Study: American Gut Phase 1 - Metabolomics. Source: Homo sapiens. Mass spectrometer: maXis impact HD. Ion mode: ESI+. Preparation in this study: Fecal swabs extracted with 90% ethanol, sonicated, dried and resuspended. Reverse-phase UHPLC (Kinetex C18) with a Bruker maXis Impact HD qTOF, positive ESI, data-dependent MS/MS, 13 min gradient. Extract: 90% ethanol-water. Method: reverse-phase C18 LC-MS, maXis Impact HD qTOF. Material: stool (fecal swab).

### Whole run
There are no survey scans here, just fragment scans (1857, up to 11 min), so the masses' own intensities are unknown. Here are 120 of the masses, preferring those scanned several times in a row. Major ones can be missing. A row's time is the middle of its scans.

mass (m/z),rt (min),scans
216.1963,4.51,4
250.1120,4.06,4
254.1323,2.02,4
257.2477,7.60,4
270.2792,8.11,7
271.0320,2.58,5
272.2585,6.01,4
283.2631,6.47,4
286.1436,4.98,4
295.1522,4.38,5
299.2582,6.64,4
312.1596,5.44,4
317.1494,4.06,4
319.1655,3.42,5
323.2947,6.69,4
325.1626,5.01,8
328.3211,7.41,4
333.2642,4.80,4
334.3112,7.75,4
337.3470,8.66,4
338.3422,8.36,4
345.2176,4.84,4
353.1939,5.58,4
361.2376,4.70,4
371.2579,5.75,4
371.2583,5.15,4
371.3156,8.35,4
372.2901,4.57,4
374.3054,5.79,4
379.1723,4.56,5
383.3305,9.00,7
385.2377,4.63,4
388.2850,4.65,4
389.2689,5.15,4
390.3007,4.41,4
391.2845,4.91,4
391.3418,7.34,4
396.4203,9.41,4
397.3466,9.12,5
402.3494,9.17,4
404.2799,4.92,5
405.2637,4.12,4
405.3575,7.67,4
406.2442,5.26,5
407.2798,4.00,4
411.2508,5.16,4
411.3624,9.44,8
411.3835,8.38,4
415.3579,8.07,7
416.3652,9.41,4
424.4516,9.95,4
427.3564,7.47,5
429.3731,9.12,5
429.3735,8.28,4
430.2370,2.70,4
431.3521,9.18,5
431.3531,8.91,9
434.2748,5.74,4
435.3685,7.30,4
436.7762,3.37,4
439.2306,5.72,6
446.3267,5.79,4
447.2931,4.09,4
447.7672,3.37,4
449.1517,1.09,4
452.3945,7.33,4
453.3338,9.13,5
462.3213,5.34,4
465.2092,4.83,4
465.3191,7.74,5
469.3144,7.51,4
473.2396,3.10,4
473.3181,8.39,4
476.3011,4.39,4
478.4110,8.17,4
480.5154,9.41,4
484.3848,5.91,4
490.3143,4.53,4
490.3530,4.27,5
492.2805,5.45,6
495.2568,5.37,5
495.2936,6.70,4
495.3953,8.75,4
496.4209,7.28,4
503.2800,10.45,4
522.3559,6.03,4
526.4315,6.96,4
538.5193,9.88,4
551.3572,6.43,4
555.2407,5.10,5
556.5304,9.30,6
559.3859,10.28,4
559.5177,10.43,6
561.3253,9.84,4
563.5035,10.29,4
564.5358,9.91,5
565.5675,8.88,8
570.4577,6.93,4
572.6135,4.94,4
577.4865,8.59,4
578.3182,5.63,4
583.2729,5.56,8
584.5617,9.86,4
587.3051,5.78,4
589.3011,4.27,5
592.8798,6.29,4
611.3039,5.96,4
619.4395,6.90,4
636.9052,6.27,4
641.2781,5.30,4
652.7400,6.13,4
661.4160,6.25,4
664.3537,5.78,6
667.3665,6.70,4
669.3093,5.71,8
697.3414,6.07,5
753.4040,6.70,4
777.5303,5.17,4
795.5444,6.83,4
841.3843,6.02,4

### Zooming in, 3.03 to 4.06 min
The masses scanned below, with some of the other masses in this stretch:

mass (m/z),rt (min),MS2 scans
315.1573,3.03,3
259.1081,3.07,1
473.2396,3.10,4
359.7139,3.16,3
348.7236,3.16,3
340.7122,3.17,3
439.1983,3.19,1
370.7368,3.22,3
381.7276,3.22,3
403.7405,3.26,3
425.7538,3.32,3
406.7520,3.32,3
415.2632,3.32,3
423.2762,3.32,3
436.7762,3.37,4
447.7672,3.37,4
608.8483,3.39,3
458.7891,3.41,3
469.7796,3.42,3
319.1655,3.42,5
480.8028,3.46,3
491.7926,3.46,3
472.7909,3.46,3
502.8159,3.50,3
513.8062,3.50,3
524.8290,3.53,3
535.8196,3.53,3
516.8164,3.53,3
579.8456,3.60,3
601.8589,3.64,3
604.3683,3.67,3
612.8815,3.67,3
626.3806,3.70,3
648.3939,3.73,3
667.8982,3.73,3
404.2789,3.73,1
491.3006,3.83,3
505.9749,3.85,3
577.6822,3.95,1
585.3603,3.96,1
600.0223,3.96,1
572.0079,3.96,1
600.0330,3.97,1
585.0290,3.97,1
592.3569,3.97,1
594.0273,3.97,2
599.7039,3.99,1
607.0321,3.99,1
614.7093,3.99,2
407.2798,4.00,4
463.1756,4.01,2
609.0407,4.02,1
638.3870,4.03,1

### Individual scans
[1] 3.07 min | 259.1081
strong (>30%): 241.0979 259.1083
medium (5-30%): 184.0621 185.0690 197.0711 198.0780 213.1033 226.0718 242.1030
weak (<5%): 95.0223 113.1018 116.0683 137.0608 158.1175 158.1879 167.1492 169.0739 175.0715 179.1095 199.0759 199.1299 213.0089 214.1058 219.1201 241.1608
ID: Likely formula C14H14N2O3 ([M+H]+, ion C14H15N2O3+).
Assigned peaks: 184.0621: C11H8N2O+•; 197.0711: C12H9N2O+; 198.0780: C12H10N2O+•; 241.0979: C14H13N2O2+; 259.1083: precursor
Ranked candidates for C14H14N2O3 [M+H]+: 1-(4-methoxy-9H-pyrido[3,4-b]indol-1-yl)ethane-1,2-diol, COc1cnc(C(O)CO)c2[nH]c3ccccc3c12 0.13; something else 0.87

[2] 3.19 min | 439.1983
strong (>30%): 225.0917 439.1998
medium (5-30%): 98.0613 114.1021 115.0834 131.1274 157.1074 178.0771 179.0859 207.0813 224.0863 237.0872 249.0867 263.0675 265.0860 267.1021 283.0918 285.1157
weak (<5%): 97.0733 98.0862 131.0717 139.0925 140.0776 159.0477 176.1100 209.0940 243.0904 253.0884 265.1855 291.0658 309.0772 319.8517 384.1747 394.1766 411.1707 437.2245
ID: Tentative composition C23H27N4O5+.
Assigned peaks: 114.1021: C5H12N3+; 157.1074: C6H13N4O+; 178.0771: C14H10+•; 179.0859: C14H11+; 207.0813: C15H11O+; 209.0940: C13H11N3+•; 225.0917: C15H13O2+; 237.0872: C11H13N2O4+; 243.0904: C17H11N2+; 249.0867: C12H13N2O4+; 263.0675: C15H9N3O2+•; 265.0860: C17H13O3+; 267.1021: C17H15O3+; 285.1157: C20H15NO+•; 291.0658: C18H11O4+; 309.0772: C21H11NO2+•; 394.1766: C22H24N3O4+; 439.1998: precursor
Ranked candidates for C23H26N4O5 [M+H]+: NC(N)=NCCCCNC(=O)C1c2cc(C=CC(=O)O)ccc2OC1c1ccc(O)cc1 0.09; NC(N)=NCCCCNC(=O)C=Cc1ccc2c(c1)C(C(=O)O)C(c1ccc(O)cc1)O2 0.06; NC(N)=NCCCCNC(=CC=O)c1ccc2c(c1)C(C(=O)O)C(c1ccc(O)cc1)O2 0.03; something else 0.82

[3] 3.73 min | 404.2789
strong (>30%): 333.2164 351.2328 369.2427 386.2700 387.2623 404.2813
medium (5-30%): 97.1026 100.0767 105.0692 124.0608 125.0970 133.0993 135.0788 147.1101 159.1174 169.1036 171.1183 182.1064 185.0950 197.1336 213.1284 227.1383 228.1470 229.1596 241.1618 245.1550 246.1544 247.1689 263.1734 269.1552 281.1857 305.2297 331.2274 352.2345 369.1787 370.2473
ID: Ion formula C24H38NO4+; adduct and structure open.

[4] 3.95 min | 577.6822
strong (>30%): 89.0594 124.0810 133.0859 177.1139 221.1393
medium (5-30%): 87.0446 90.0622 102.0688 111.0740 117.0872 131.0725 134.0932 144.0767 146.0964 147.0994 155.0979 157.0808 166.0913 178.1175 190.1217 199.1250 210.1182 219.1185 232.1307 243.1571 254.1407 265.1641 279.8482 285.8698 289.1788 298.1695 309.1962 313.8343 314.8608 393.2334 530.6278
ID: Fragments with one fitting formula: 146.0964 C10H12N+, 133.0859 C6H13O3+, 89.0594 C4H9O2+, 87.0446 C4H7O2+. Commonly read as 133.0859 (polyethylene glycol unit), 89.0594 (polyethylene glycol unit), though other structures fit.

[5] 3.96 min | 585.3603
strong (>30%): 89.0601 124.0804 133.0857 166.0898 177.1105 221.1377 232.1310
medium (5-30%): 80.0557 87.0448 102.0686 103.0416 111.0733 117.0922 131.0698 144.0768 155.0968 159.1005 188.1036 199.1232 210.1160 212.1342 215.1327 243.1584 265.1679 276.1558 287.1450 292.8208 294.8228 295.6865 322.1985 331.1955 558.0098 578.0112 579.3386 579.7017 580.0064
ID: Fragments with one fitting formula: 89.0601 C4H9O2+, 87.0448 C4H7O2+. Commonly read as 89.0601 (polyethylene glycol unit), though other structures fit.

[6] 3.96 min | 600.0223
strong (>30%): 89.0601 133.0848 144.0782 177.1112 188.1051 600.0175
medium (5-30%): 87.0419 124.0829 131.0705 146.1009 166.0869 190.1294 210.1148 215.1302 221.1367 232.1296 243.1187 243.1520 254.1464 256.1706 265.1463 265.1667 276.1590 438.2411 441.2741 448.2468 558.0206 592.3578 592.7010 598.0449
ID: Fragments with one fitting formula: 166.0869 C9H12NO2+, 131.0705 C6H11O3+, 89.0601 C4H9O2+. Commonly read as 89.0601 (polyethylene glycol unit), though other structures fit.

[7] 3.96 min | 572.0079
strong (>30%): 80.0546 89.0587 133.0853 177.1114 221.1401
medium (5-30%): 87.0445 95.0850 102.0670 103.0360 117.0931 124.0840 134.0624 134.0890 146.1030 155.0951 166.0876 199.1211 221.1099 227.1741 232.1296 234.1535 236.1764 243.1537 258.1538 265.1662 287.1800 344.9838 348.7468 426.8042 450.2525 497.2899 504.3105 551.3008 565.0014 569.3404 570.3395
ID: Fragments with one fitting formula: 95.0850 C7H11+, 89.0587 C4H9O2+, 87.0445 C4H7O2+. Commonly read as 89.0587 (polyethylene glycol unit), though other structures fit.

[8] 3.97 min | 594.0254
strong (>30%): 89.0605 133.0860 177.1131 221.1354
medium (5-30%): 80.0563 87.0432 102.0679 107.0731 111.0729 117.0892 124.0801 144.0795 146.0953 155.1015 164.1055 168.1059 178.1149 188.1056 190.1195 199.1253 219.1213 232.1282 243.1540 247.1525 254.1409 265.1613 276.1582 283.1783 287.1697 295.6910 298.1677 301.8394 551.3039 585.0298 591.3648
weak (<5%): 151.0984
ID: Fragments with one fitting formula: 146.0953 C10H12N+, 133.0860 C6H13O3+, 89.0605 C4H9O2+, 87.0432 C4H7O2+. Commonly read as 133.0860 (polyethylene glycol unit), 89.0605 (polyethylene glycol unit), though other structures fit.

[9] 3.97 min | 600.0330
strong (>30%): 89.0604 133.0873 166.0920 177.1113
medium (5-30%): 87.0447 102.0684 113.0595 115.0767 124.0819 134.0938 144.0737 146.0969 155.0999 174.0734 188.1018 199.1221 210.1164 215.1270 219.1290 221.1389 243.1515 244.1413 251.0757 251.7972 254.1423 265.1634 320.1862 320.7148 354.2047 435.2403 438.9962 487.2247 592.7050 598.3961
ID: Fragments with one fitting formula: 146.0969 C10H12N+, 89.0604 C4H9O2+, 87.0447 C4H7O2+. Commonly read as 89.0604 (polyethylene glycol unit), though other structures fit.

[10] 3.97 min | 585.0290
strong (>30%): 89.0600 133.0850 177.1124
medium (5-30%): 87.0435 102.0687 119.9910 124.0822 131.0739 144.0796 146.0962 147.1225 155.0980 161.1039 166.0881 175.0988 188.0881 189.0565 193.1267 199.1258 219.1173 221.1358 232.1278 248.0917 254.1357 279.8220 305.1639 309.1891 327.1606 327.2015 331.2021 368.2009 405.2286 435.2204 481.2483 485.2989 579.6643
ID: Fragments with one fitting formula: 146.0962 C10H12N+, 89.0600 C4H9O2+, 87.0435 C4H7O2+. Commonly read as 89.0600 (polyethylene glycol unit), though other structures fit.

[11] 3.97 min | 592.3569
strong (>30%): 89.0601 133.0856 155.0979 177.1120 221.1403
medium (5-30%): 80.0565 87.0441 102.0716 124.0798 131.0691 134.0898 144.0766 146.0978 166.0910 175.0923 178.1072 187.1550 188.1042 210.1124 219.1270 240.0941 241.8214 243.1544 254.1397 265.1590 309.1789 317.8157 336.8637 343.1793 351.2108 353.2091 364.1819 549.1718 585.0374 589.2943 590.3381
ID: Fragments with one fitting formula: 89.0601 C4H9O2+, 87.0441 C4H7O2+. Commonly read as 89.0601 (polyethylene glycol unit), though other structures fit.

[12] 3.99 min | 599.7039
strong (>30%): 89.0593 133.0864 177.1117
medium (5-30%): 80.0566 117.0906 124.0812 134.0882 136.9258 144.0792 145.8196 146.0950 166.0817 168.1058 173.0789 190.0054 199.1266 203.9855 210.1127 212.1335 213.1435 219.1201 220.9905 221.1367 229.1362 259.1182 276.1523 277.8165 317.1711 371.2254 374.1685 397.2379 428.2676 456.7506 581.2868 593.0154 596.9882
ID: Fragments with one fitting formula: 133.0864 C6H13O3+, 89.0593 C4H9O2+. Commonly read as 133.0864 (polyethylene glycol unit), 89.0593 (polyethylene glycol unit), though other structures fit.

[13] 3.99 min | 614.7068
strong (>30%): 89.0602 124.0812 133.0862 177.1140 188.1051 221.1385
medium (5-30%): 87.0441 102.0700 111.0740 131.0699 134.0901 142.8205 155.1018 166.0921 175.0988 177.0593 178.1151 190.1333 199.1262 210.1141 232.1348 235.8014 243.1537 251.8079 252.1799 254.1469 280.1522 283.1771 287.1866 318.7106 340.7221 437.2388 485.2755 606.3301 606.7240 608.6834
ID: Fragments with one fitting formula: 133.0862 C6H13O3+, 89.0602 C4H9O2+, 87.0441 C4H7O2+. Commonly read as 133.0862 (polyethylene glycol unit), 89.0602 (polyethylene glycol unit), though other structures fit.

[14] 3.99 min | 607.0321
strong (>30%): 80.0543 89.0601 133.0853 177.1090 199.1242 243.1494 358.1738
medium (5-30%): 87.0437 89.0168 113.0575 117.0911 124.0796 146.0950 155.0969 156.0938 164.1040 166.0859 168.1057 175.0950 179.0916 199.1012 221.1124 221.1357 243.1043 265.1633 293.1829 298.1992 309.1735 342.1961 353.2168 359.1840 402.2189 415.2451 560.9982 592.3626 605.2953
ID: Fragments with one fitting formula: 117.0911 C6H13O2+, 89.0601 C4H9O2+, 87.0437 C4H7O2+. Commonly read as 89.0601 (polyethylene glycol unit), though other structures fit.

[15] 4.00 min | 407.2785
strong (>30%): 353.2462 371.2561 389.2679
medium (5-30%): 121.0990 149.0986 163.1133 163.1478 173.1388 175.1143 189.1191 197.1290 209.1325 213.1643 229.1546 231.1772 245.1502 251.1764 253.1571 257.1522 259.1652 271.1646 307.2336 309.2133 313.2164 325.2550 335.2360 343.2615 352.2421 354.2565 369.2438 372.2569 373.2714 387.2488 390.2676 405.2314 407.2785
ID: Likely formula C24H38O5 ([M+H]+, ion C24H39O5+). Likely class: Steroids and steroid derivatives.
Assigned peaks: 163.1478: C12H19+; 209.1325: C16H17+; 213.1643: C16H21+; 313.2164: C21H29O2+; 335.2360: C24H31O+; 343.2615: C23H35O2+; 353.2462: C24H33O2+; 354.2565: C24H34O2+•; 371.2561: C24H35O3+; 389.2679: C24H37O4+; 407.2785: precursor

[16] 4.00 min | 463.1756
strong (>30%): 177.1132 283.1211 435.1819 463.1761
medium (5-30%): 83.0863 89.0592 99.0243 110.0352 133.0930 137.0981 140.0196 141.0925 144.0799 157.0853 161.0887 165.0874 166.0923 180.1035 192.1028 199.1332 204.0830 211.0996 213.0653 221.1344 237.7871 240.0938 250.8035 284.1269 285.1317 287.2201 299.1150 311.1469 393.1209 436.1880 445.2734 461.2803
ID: Likely formula C20H26N6O5S ([M+H]+, ion C20H27N6O5S+).
Assigned peaks: 83.0863: C6H11+; 110.0352: C4H4N3O+; 144.0799: C10H10N+; 157.0853: C8H13O3+; 199.1332: C11H19O3+; 204.0830: C12H14NS+; 283.1211: C12H19N4O2S+; 393.1209: C17H21N4O5S+; 435.1819: C19H27N6O4S+; 463.1761: precursor
Ranked candidates for C20H26N6O5S [M+H]+: CCCc1nc(C)c2c(=O)[nH]c(-c3cc(S(=O)(=O)NCCNC=O)ccc3OCC)nn12 (in silico) 0.13; something else 0.87

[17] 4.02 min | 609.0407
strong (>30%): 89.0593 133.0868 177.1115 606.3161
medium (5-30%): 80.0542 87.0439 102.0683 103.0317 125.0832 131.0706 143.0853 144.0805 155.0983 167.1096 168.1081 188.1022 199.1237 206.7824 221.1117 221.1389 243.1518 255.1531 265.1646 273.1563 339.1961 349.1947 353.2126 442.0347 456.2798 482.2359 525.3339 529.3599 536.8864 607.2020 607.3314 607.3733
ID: Fragments with one fitting formula: 144.0805 C10H10N+, 143.0853 C11H11+, 131.0706 C6H11O3+, 89.0593 C4H9O2+, 87.0439 C4H7O2+. Commonly read as 89.0593 (polyethylene glycol unit), though other structures fit.

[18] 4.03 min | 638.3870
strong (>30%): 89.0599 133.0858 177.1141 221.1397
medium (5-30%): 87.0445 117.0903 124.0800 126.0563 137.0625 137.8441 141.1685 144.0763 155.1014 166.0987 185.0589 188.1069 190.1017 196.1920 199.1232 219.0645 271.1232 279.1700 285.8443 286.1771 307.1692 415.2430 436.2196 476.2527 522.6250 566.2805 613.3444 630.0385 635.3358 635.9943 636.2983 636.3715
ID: Fragments with one fitting formula: 89.0599 C4H9O2+, 87.0445 C4H7O2+. Commonly read as 89.0599 (polyethylene glycol unit), though other structures fit.

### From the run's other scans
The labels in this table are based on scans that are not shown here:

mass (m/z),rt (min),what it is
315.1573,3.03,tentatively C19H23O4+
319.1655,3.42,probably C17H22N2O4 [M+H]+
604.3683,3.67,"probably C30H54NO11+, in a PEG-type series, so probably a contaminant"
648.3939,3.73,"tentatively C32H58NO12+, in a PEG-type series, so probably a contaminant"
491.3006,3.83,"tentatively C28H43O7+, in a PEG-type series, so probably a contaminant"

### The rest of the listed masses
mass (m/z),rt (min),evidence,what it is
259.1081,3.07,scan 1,probably C14H14N2O3 [M+H]+
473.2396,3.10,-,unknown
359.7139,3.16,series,"likely an ethoxylated polymer, one of a series 44.026 Da apart in neutral mass"
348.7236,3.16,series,"likely an ethoxylated polymer, one of a series 44.026 Da apart in neutral mass"
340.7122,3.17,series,"likely an ethoxylated polymer, one of a series 44.026 Da apart in neutral mass"
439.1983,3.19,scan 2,tentatively C23H27N4O5+
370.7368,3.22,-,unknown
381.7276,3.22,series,"likely an ethoxylated polymer, one of a series 44.026 Da apart in neutral mass"
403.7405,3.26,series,"likely an ethoxylated polymer, one of a series 44.026 Da apart in neutral mass"
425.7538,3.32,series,"likely an ethoxylated polymer, one of a series 44.026 Da apart in neutral mass"
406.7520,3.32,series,"likely an ethoxylated polymer, one of a series 44.026 Da apart in neutral mass"
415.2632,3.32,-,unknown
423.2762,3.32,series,"likely an ethoxylated polymer, one of a series 44.026 Da apart in neutral mass"
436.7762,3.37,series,"likely an ethoxylated polymer, one of a series 44.026 Da apart in neutral mass"
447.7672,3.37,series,"likely an ethoxylated polymer, one of a series 44.026 Da apart in neutral mass"
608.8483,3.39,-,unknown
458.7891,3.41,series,"likely an ethoxylated polymer, one of a series 44.026 Da apart in neutral mass"
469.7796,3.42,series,"likely an ethoxylated polymer, one of a series 44.026 Da apart in neutral mass"
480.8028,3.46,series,"likely an ethoxylated polymer, one of a series 44.026 Da apart in neutral mass"
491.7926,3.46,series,"likely an ethoxylated polymer, one of a series 44.026 Da apart in neutral mass"
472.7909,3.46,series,"likely an ethoxylated polymer, one of a series 44.026 Da apart in neutral mass"
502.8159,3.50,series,"likely an ethoxylated polymer, one of a series 44.026 Da apart in neutral mass"
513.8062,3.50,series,"likely an ethoxylated polymer, one of a series 44.026 Da apart in neutral mass"
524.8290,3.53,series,"likely an ethoxylated polymer, one of a series 44.026 Da apart in neutral mass"
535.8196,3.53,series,"likely an ethoxylated polymer, one of a series 44.026 Da apart in neutral mass"
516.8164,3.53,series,"likely an ethoxylated polymer, one of a series 44.026 Da apart in neutral mass"
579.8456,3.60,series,"likely an ethoxylated polymer, one of a series 44.026 Da apart in neutral mass"
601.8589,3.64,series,"likely an ethoxylated polymer, one of a series 44.026 Da apart in neutral mass"
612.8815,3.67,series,"likely an ethoxylated polymer, one of a series 44.026 Da apart in neutral mass"
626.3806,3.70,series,"likely an ethoxylated polymer, one of a series 44.026 Da apart in neutral mass"
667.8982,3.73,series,"likely an ethoxylated polymer, one of a series 44.026 Da apart in neutral mass"
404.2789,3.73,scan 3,probably C24H38NO4+
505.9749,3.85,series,"likely an ethoxylated polymer, one of a series 44.026 Da apart in neutral mass"
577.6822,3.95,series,"likely an ethoxylated polymer, one of a series 44.026 Da apart in neutral mass"
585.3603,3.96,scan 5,unknown
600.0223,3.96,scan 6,unknown
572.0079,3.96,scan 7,unknown
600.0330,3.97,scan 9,unknown
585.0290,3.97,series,"likely an ethoxylated polymer, one of a series 44.026 Da apart in neutral mass"
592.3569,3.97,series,"likely an ethoxylated polymer, one of a series 44.026 Da apart in neutral mass"
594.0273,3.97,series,"likely an ethoxylated polymer, one of a series 44.026 Da apart in neutral mass"
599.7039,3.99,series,"likely an ethoxylated polymer, one of a series 44.026 Da apart in neutral mass"
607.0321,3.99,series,"likely an ethoxylated polymer, one of a series 44.026 Da apart in neutral mass"
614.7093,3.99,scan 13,unknown
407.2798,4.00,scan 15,probably C24H38O5 [M+H]+
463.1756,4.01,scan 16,probably C20H26N6O5S [M+H]+
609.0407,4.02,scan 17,unknown
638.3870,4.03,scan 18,unknown